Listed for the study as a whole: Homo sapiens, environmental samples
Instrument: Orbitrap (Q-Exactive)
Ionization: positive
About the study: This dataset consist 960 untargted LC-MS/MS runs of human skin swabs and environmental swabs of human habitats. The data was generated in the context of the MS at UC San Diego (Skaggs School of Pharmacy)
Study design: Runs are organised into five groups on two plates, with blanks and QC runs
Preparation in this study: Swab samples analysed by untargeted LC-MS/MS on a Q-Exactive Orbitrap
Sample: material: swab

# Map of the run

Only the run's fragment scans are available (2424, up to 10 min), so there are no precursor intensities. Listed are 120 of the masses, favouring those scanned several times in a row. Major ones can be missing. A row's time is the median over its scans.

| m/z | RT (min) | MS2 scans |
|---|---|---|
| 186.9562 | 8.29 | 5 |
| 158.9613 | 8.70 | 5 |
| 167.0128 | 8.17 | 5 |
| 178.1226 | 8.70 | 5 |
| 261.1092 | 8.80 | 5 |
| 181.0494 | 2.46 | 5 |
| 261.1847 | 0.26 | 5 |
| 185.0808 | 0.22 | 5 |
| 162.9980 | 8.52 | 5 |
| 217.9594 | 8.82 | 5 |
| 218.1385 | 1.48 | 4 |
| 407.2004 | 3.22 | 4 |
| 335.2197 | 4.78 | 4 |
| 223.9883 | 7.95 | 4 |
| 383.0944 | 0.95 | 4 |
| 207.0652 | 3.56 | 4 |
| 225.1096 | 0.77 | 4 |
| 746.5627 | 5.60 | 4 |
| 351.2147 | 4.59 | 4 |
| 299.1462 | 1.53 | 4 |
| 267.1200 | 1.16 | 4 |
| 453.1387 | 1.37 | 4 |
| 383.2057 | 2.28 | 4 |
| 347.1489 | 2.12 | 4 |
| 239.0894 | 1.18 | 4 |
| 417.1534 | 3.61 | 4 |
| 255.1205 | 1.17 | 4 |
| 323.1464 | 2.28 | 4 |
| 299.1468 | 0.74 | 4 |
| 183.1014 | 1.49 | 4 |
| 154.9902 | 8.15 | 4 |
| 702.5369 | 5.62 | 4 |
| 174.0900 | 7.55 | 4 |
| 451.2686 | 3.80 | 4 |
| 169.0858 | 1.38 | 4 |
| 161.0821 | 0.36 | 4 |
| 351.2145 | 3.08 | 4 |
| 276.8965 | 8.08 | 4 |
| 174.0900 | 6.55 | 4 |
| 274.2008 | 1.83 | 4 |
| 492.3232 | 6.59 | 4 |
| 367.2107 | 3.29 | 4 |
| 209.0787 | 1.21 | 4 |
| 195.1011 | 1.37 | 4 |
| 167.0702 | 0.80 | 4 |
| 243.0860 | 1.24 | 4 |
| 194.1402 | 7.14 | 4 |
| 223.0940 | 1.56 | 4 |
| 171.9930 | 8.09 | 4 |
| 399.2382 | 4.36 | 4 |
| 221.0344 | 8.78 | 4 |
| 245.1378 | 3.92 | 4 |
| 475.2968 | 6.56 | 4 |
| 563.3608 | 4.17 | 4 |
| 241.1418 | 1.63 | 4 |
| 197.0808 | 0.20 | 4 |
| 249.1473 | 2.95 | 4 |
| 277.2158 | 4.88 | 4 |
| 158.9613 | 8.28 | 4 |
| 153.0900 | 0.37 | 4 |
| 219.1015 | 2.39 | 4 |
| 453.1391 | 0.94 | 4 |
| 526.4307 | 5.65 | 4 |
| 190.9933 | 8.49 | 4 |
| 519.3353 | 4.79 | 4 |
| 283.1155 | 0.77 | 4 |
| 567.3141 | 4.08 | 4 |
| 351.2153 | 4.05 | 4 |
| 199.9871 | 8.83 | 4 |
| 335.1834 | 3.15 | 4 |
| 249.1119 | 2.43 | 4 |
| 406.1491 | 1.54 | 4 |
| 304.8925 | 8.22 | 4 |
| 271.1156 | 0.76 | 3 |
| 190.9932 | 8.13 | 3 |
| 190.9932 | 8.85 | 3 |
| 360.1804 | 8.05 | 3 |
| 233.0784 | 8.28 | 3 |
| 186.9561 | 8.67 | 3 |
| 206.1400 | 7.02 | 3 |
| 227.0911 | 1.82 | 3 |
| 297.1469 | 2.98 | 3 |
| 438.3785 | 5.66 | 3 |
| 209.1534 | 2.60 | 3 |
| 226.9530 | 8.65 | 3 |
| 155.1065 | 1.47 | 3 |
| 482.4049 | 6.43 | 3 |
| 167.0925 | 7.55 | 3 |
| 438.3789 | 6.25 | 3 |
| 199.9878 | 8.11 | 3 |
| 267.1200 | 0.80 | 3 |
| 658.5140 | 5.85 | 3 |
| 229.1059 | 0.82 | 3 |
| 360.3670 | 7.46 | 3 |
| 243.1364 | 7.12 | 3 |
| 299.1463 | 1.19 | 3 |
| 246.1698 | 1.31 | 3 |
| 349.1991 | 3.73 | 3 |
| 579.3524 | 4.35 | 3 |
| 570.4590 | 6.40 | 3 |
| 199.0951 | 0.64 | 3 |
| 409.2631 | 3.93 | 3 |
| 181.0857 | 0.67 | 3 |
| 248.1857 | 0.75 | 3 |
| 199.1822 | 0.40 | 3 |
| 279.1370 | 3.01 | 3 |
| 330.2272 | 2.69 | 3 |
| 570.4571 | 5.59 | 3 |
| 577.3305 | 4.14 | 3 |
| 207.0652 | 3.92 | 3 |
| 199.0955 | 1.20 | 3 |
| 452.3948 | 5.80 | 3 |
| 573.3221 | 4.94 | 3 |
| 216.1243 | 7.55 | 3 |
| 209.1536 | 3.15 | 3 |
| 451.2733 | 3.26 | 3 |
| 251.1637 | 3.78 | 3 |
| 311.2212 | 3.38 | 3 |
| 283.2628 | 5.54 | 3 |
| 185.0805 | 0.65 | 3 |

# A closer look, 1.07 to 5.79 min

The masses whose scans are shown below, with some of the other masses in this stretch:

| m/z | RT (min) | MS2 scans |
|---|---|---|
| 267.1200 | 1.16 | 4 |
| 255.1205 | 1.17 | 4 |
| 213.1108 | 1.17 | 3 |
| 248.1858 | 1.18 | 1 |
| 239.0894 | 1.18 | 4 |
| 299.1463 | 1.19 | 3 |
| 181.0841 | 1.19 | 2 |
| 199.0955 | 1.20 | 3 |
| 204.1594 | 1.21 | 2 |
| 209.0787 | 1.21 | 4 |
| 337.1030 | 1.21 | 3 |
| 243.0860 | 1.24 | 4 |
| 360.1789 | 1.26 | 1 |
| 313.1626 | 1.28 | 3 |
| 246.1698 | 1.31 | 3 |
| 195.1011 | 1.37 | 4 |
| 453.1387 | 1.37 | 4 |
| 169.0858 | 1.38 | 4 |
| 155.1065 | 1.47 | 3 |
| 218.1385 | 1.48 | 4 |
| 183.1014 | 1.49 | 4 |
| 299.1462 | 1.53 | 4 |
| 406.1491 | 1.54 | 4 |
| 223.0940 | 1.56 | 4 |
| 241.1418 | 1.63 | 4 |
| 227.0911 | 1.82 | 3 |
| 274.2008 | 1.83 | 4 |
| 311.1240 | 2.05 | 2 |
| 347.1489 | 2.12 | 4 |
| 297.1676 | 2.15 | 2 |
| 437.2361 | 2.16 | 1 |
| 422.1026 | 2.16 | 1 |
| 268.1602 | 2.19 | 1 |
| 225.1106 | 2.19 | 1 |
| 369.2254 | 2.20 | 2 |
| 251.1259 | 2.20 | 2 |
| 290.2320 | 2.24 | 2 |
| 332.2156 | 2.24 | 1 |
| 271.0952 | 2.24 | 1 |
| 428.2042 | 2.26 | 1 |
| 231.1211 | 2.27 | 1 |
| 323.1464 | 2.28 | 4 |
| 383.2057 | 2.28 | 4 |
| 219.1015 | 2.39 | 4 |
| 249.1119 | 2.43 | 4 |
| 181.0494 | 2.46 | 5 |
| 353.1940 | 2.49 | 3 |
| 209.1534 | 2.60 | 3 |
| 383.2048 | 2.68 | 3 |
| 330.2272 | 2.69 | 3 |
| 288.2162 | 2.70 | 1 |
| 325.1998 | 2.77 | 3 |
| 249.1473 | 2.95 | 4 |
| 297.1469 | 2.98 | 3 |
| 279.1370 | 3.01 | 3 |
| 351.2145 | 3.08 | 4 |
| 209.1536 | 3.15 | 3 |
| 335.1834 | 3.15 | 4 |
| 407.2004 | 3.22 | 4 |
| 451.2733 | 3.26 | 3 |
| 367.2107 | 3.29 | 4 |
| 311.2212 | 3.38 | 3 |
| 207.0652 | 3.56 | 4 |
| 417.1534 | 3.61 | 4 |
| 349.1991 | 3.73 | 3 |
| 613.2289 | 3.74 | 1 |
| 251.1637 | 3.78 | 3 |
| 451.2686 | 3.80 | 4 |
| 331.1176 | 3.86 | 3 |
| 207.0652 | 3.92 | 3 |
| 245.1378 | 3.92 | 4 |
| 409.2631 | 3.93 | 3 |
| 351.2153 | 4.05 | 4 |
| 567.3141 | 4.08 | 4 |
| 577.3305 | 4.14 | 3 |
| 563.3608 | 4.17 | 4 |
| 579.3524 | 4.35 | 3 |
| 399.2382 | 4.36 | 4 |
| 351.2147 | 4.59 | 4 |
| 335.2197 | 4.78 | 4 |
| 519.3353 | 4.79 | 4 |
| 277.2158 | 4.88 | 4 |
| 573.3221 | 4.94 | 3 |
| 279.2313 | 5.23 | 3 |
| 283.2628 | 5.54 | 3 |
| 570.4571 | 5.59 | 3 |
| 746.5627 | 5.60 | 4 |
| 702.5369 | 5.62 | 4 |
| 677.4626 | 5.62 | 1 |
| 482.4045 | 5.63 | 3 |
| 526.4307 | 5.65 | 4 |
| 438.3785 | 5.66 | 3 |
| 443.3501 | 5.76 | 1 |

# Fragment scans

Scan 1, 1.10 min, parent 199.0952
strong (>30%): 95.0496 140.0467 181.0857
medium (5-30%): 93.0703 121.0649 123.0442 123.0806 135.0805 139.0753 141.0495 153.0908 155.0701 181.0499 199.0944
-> Mass differences fit H2O to 181.0857. Low-mass fragments fit 155.0701 C8H11O3+, 123.0442 C7H7O2+, 121.0649 C8H9O+, 95.0496 C6H7O+, 93.0703 C7H9+. No formula scored well. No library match.

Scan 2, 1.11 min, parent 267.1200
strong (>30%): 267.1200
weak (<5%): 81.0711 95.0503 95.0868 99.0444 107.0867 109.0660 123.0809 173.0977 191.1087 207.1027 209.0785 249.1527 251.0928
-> Best ion formula, uncertain: C12H20NaO5+. A better scan would help confirm this.

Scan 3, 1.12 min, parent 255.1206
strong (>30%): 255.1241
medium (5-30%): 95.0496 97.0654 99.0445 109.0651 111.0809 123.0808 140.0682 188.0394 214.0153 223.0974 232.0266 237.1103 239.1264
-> Mass differences fit H2O to 237.1103. Low-mass fragments fit 111.0809 C7H11O+, 99.0445 C5H7O2+, 97.0654 C6H9O+. No formula scored well. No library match.

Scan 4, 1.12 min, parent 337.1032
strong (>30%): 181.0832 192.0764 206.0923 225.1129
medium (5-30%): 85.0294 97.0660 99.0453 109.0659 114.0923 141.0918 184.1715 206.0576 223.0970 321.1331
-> No formula scored well. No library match.

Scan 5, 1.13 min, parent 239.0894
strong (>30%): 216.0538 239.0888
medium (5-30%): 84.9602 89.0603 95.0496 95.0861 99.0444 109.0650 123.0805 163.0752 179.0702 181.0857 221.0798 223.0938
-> Best ion formula, uncertain: C10H16NaO5+. A better scan would help confirm this.

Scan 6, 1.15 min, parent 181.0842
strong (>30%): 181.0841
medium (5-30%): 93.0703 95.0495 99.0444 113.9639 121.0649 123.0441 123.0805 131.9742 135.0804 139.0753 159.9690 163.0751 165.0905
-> Best ion formula, uncertain: C8H14NaO3+. This spectrum alone may not be enough to confirm it. Confidence 0.69.
Annotated peaks: 93.0703 = C7H9+; 95.0495 = C6H7O+; 99.0444 = C5H7O2+ (C3H7NaO lost); 121.0649 = C8H9O+; 139.0753 = C8H11O2+; 181.0841 = C8H14NaO3+ (precursor)

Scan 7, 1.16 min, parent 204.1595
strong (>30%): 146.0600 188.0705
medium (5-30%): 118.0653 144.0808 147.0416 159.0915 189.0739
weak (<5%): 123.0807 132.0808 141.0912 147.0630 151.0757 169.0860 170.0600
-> Best ion formula, uncertain: C10H22NO3+. A better scan would help confirm this. Some main peaks are unassigned, so the spectrum may be mixed.

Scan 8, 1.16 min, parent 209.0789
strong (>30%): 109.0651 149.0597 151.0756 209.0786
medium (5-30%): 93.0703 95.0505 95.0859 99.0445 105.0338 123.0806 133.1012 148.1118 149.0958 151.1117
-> Ion C9H14NaO4+, likely [M+Na]+ of C9H14O4; structure open. A better scan would help confirm this. Confidence 0.70.
Annotated peaks: 93.0703 = C7H9+; 95.0859 = C7H11+; 99.0445 = C5H7O2+; 105.0338 = C7H5O+; 109.0651 = C7H9O+; 149.0597 = C9H9O2+; 151.0756 = C9H11O2+; 209.0786 = C9H14NaO4+ (precursor)

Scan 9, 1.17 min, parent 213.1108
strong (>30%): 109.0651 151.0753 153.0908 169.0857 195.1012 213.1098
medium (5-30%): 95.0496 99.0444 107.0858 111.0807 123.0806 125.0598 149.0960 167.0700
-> Mass differences fit H2O to 195.1012, C2H6O to 167.0700. Low-mass fragments fit 125.0598 C7H9O2+, 111.0807 C7H11O+, 109.0651 C7H9O+, 107.0858 C8H11+, 99.0444 C5H7O2+, 95.0496 C6H7O+. No formula scored well. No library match.

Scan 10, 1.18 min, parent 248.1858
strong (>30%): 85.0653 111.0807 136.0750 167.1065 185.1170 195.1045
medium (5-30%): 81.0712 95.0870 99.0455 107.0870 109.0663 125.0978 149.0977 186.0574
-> Best ion formula, uncertain: C12H26NO4+.

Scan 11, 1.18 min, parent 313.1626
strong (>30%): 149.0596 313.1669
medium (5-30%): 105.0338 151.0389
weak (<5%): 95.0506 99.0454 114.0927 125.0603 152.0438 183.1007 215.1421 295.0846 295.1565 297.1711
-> Ion C17H21N4O2+, likely [M+H]+ of C17H20N4O2; structure open. Confidence 0.72.
Annotated peaks: 105.0338 = C7H5O+; 149.0596 = C9H9O2+; 295.1565 = C17H19N4O+ (H2O lost); 313.1669 = C17H21N4O2+ (precursor)

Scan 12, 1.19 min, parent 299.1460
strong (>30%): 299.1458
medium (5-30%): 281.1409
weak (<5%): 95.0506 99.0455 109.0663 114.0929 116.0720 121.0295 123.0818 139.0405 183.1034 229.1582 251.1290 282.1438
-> Best ion formula, uncertain: C11H19N6O4+. A better scan would help confirm this.

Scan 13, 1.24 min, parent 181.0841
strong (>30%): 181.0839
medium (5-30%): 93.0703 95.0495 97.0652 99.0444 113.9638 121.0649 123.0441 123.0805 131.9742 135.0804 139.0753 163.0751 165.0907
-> Best ion formula, uncertain: C8H14NaO3+. This spectrum alone may not be enough to confirm it. Confidence 0.69.
Annotated peaks: 93.0703 = C7H9+; 95.0495 = C6H7O+; 97.0652 = C6H9O+ (C2H5NaO2 lost); 99.0444 = C5H7O2+ (C3H7NaO lost); 121.0649 = C8H9O+; 139.0753 = C8H11O2+; 181.0839 = C8H14NaO3+ (precursor)

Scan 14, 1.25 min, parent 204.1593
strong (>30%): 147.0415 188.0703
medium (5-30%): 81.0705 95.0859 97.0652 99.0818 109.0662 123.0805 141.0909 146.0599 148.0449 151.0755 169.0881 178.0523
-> Best ion formula, uncertain: C10H22NO3+. A better scan would help confirm this. Some main peaks are unassigned, so the spectrum may be mixed.

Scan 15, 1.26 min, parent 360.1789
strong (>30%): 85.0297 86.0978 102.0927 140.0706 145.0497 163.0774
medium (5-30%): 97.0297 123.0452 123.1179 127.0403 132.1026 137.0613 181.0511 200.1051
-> Best ion formula, uncertain: C20H26NO5+. A better scan would help confirm this.

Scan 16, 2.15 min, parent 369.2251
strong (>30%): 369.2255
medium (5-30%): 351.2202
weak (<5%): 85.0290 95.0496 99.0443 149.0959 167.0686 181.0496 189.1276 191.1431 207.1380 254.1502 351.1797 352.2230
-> Best ion formula, uncertain: C18H34NaO6+. A better scan would help confirm this.

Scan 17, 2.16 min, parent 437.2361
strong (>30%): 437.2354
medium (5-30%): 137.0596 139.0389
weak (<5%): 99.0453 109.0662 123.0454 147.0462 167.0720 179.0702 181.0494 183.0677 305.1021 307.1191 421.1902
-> Best ion formula, uncertain: C18H38NaO10+. Another ion of the same compound would help confirm this. Confidence 0.52.
Annotated peaks: 137.0596 = C8H9O2+; 139.0389 = C7H7O3+; 179.0702 = C10H11O3+; 181.0494 = C9H9O4+; 437.2354 = C18H38NaO10+ (precursor)

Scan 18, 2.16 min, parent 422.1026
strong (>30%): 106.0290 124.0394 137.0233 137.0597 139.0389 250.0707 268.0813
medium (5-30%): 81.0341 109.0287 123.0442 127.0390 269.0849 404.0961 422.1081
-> Low-mass fragments fit 139.0389 C7H7O3+, 127.0390 C6H7O3+, 124.0394 C6H6NO2+, 123.0442 C7H7O2+, 109.0287 C6H5O2+, 81.0341 C5H5O+. Ranked ion formulas (unconfirmed): C18H20N3O7S+ 0.14. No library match.

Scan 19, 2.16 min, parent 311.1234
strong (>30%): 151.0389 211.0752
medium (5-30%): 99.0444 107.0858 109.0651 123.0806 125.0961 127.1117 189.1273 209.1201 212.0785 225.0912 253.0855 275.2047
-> Low-mass fragments fit 127.1117 C8H15O+, 109.0651 C7H9O+, 107.0858 C8H11+, 99.0444 C5H7O2+. Ranked ion formulas (unconfirmed): C14H19N2O6+ 0.10. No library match.

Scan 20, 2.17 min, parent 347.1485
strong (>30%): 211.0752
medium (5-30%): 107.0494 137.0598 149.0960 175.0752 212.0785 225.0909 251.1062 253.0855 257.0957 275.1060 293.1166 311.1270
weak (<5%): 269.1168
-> Tentatively Oc1ccc2cc1-c1cc(ccc1O)CC(O)C(O)CC(O)C(O)C2 or a related isomer (C19H22O6, [M+H]+). Confidence 0.51.
Annotated peaks: 107.0494 = C7H7O+; 137.0598 = C8H9O2+; 175.0752 = C11H11O2+; 211.0752 = C14H11O2+; 225.0909 = C15H13O2+; 251.1062 = C17H15O2+; 253.0855 = C16H13O3+; 257.0957 = C19H13O+; 269.1168 = C17H17O3+ (C2H6O3 lost); 275.1060 = C19H15O2+; 293.1166 = C19H17O3+ (3 H2O lost); 311.1270 = C19H19O4+ (2 H2O lost)
Structure candidates for C19H22O6 [M+H]+, most likely first: 35% Oc1ccc2cc1-c1cc(ccc1O)CC(O)C(O)CC(O)C(O)C2; 10% Oc1ccc2cc1-c1cc(ccc1O)CC(O)C(O)C(O)CC(O)C2; 55% not listed

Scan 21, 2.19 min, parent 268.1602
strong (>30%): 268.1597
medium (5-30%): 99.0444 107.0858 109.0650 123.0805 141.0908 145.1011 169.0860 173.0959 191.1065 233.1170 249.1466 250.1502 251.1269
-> No formula scored well. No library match.

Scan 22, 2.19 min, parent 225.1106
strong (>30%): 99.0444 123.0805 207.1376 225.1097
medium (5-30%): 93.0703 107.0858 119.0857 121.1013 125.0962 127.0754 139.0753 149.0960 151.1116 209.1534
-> Best ion formula, uncertain: C10H18NaO4+. This spectrum alone may not be enough to confirm it. Confidence 0.62.
Annotated peaks: 93.0703 = C7H9+; 99.0444 = C5H7O2+; 107.0858 = C8H11+; 119.0857 = C9H11+; 127.0754 = C7H11O2+ (C3H7NaO2 lost); 139.0753 = C8H11O2+; 151.1116 = C10H15O+; 225.1097 = C10H18NaO4+ (precursor)

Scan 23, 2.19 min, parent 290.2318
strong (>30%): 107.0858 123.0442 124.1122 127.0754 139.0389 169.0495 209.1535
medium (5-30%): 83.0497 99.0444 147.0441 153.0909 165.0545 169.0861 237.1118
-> Ion C15H32NO4+, likely [M+H]+ of C15H31NO4; structure open. A better scan would help confirm this. Confidence 0.71.
Annotated peaks: 83.0497 = C5H7O+; 99.0444 = C5H7O2+; 107.0858 = C8H11+; 123.0442 = C7H7O2+; 124.1122 = C8H14N+; 127.0754 = C7H11O2+; 209.1535 = C13H21O2+

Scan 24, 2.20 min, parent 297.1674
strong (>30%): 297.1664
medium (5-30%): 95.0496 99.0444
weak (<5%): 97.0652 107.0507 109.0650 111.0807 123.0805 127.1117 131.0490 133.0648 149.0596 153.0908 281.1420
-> Best ion formula, uncertain: C14H26NaO5+. This spectrum alone may not be enough to confirm it. Confidence 0.68.
Annotated peaks: 95.0496 = C6H7O+; 97.0652 = C6H9O+; 99.0444 = C5H7O2+; 109.0650 = C7H9O+; 111.0807 = C7H11O+; 127.1117 = C8H15O+; 131.0490 = C9H7O+; 133.0648 = C9H9O+; 149.0596 = C9H9O2+; 297.1664 = C14H26NaO5+ (precursor)

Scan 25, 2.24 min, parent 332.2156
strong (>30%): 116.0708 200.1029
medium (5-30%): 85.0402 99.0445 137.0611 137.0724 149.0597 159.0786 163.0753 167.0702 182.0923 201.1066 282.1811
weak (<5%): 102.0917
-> Low-mass fragments fit 116.0708 C5H10NO2+, 99.0445 C5H7O2+, 85.0402 C3H5N2O+. No formula scored well. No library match.

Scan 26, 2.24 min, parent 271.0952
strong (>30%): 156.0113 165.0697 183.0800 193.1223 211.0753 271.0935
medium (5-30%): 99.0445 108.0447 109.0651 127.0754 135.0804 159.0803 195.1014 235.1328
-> Mass differences fit C2H4O2 to 211.0753. Low-mass fragments fit 127.0754 C7H11O2+, 109.0651 C7H9O+, 108.0447 C6H6NO+, 99.0445 C5H7O2+. No formula scored well. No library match.

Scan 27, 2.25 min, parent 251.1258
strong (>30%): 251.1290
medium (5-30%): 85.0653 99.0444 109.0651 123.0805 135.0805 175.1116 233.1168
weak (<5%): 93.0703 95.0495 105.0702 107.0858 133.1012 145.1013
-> Low-mass fragments fit 109.0651 C7H9O+, 107.0858 C8H11+, 99.0444 C5H7O2+, 95.0495 C6H7O+, 93.0703 C7H9+, 85.0653 C5H9O+. Ranked ion formulas (unconfirmed): C12H20NaO4+ 0.10. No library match.

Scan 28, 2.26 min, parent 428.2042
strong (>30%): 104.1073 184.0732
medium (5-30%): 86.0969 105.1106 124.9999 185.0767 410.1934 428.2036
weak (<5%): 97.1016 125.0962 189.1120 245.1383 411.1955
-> Likely the lipid LPC 9:1;O2 (C17H34NO9P, [M+H]+). Confidence 0.78.
Annotated peaks: 86.0969 = C5H12N+; 104.1073 = C5H14NO+; 124.9999 = C2H6O4P+; 184.0732 = C5H15NO4P+; 410.1934 = C17H33NO8P+ (H2O lost); 428.2036 = C17H35NO9P+ (precursor)

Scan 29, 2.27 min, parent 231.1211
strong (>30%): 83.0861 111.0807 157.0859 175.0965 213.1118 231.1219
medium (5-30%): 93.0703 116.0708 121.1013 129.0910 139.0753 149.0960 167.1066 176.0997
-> Ion C11H19O5+, likely [M+H]+ of C11H18O5; structure open. Confidence 0.80.
Annotated peaks: 83.0861 = C6H11+; 93.0703 = C7H9+; 111.0807 = C7H11O+; 129.0910 = C7H13O2+; 139.0753 = C8H11O2+ (C3H8O3 lost); 157.0859 = C8H13O3+ (C3H6O2 lost); 167.1066 = C10H15O2+ (CH2O2 + H2O lost); 175.0965 = C8H15O4+ (C3H4O lost); 213.1118 = C11H17O4+ (H2O lost); 231.1219 = C11H19O5+ (precursor)
Structure candidates for C11H18O5 [M+H]+, most likely first: 23% 8-(oxiran-2-ylmethoxy)-8-oxooctanoic acid, O=C(O)CCCCCCC(=O)OCC1CO1; 77% not listed

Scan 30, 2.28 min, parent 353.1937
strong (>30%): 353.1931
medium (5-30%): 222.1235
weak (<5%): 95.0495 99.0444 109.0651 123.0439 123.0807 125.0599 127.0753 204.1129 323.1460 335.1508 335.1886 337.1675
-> Low-mass fragments fit 127.0753 C7H11O2+, 125.0599 C7H9O2+, 123.0439 C7H7O2+, 109.0651 C7H9O+, 99.0444 C5H7O2+, 95.0495 C6H7O+. No formula scored well. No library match.

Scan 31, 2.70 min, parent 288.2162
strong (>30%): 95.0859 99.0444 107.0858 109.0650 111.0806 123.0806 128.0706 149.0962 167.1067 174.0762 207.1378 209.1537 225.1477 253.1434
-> Best ion formula, uncertain: C15H30NO4+. Confidence 0.77.
Annotated peaks: 95.0859 = C7H11+; 99.0444 = C5H7O2+; 107.0858 = C8H11+; 109.0650 = C7H9O+; 111.0806 = C7H11O+; 174.0762 = C7H12NO4+; 207.1378 = C13H19O2+; 209.1537 = C13H21O2+; 225.1477 = C13H21O3+

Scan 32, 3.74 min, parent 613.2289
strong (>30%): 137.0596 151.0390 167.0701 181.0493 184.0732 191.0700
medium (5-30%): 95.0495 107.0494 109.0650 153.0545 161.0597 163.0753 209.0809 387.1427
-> C32H37O12+ fits the precursor's mass; [M+H]+ of C32H36O12. Structure not assigned.
Annotated peaks: 95.0495 = C6H7O+; 107.0494 = C7H7O+; 109.0650 = C7H9O+; 137.0596 = C8H9O2+; 151.0390 = C8H7O3+; 153.0545 = C8H9O3+; 161.0597 = C10H9O2+; 163.0753 = C10H11O2+; 167.0701 = C9H11O3+; 181.0493 = C9H9O4+; 191.0700 = C11H11O3+; 209.0809 = C11H13O4+; 387.1427 = C21H23O7+

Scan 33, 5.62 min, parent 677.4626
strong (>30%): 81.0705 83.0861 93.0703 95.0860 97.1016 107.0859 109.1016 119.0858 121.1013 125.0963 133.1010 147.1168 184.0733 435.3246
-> Level 4: C39H64O9 | [M+H]+.
Annotated peaks: 81.0705 = C6H9+; 83.0861 = C6H11+; 93.0703 = C7H9+; 95.0860 = C7H11+; 97.1016 = C7H13+; 107.0859 = C8H11+; 109.1016 = C8H13+; 119.0858 = C9H11+; 147.1168 = C11H15+

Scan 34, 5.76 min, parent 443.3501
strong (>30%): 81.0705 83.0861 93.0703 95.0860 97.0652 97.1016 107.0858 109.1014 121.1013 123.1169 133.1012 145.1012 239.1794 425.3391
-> Best ion formula, uncertain: C29H47O3+. Confidence 0.90.
Annotated peaks: 81.0705 = C6H9+; 83.0861 = C6H11+; 93.0703 = C7H9+; 95.0860 = C7H11+; 97.0652 = C6H9O+; 97.1016 = C7H13+; 107.0858 = C8H11+; 109.1014 = C8H13+; 123.1169 = C9H15+; 145.1012 = C11H13+; 239.1794 = C18H23+

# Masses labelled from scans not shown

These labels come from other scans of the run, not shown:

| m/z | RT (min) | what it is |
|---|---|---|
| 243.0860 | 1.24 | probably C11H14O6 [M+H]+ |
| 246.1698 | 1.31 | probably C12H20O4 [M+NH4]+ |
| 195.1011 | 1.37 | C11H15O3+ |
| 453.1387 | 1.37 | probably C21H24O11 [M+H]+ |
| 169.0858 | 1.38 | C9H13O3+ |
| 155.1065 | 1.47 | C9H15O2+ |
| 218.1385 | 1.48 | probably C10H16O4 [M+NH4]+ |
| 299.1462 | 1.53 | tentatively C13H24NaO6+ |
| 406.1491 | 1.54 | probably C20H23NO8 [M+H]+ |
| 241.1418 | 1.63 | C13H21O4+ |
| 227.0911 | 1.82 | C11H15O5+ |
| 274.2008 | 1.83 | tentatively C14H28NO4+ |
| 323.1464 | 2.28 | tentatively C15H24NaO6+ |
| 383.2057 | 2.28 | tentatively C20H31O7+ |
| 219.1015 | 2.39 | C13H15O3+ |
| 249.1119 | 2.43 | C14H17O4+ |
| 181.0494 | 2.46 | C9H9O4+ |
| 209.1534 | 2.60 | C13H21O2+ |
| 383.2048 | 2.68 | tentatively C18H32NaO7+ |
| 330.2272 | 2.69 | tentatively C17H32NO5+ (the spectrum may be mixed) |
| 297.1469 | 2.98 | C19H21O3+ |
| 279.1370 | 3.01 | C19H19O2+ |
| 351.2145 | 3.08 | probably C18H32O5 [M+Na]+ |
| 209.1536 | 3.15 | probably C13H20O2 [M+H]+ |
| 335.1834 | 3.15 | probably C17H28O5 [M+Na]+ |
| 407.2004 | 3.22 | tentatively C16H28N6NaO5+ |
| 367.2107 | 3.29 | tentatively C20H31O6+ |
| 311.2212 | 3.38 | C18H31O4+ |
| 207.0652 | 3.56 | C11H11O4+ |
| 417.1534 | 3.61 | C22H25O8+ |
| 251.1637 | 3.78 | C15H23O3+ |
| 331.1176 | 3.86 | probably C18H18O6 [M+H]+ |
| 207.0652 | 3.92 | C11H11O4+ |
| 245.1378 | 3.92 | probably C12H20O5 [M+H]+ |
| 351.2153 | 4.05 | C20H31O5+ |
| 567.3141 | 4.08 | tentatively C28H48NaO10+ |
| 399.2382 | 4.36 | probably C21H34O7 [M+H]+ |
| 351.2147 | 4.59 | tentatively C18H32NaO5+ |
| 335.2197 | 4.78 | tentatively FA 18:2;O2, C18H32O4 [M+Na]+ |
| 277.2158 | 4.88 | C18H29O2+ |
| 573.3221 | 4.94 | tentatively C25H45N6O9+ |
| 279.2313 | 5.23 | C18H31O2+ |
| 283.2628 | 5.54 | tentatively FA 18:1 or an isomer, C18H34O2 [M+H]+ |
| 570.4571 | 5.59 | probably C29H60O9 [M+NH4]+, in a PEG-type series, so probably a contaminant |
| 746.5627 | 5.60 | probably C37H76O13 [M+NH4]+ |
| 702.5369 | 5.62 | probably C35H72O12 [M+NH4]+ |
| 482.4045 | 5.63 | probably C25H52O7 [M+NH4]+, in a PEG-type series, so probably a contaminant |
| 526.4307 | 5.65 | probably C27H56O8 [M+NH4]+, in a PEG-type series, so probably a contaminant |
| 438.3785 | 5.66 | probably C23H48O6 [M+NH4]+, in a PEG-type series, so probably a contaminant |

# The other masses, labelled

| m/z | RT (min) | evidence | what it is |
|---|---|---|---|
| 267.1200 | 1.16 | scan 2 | tentatively C12H20NaO5+ |
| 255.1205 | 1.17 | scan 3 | unknown |
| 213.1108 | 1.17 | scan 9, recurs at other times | unknown (perhaps background, or a peak's tail) |
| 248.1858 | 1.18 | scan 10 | tentatively C12H26NO4+ |
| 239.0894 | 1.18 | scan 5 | tentatively C10H16NaO5+ |
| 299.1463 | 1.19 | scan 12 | tentatively C11H19N6O4+ |
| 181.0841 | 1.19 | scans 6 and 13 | tentatively C8H14NaO3+ |
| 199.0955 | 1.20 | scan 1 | unknown |
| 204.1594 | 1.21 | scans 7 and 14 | tentatively C10H22NO3+ (the spectrum may be mixed) |
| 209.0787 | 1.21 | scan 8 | probably C9H14O4 [M+Na]+ |
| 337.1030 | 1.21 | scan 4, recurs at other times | unknown (perhaps background, or a peak's tail) |
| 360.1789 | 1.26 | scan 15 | tentatively C20H26NO5+ |
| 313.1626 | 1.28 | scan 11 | probably C17H20N4O2 [M+H]+ |
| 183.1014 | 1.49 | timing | probably [M+H-H2O]+ of the molecule that gives 218.1385 (C10H16O4) |
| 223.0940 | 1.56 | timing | probably [M+Na]+ of the molecule that gives 218.1385 (C10H16O4) |
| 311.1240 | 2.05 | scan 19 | unknown |
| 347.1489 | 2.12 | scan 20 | tentatively Oc1ccc2cc1-c1cc(ccc1O)CC(O)C(O)CC(O)C(O)C2 or an isomer, C19H22O6 [M+H]+ |
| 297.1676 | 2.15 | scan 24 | tentatively C14H26NaO5+ |
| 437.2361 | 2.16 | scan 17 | tentatively C18H38NaO10+ |
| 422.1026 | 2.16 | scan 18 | unknown |
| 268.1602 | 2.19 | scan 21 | unknown |
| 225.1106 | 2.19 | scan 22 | tentatively C10H18NaO4+ |
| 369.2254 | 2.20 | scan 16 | tentatively C18H34NaO6+ |
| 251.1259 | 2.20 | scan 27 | unknown |
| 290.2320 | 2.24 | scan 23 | probably C15H31NO4 [M+H]+ |
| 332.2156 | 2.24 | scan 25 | unknown |
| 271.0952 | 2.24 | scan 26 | unknown |
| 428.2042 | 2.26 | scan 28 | likely LPC 9:1;O2, C17H34NO9P [M+H]+ |
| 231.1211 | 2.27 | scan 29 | probably C11H18O5 [M+H]+ |
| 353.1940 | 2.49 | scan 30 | unknown |
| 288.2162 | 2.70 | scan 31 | tentatively C15H30NO4+ |
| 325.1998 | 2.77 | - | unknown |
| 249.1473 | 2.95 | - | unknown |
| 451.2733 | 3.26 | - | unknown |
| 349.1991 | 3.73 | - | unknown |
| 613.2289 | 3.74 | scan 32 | probably C32H36O12 [M+H]+ |
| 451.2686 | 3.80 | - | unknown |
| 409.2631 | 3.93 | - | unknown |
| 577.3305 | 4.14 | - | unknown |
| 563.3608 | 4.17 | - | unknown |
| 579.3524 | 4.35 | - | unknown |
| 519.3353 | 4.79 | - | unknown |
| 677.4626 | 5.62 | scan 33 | probably C39H64O9 [M+H]+ |
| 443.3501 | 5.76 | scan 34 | tentatively C29H47O3+ |

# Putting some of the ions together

- At 1.48 min, 3 masses probably come from one molecule, C10H16O4: 218.1385 [M+NH4]+, 223.0940 [M+Na]+ and 183.1014 [M+H-H2O]+.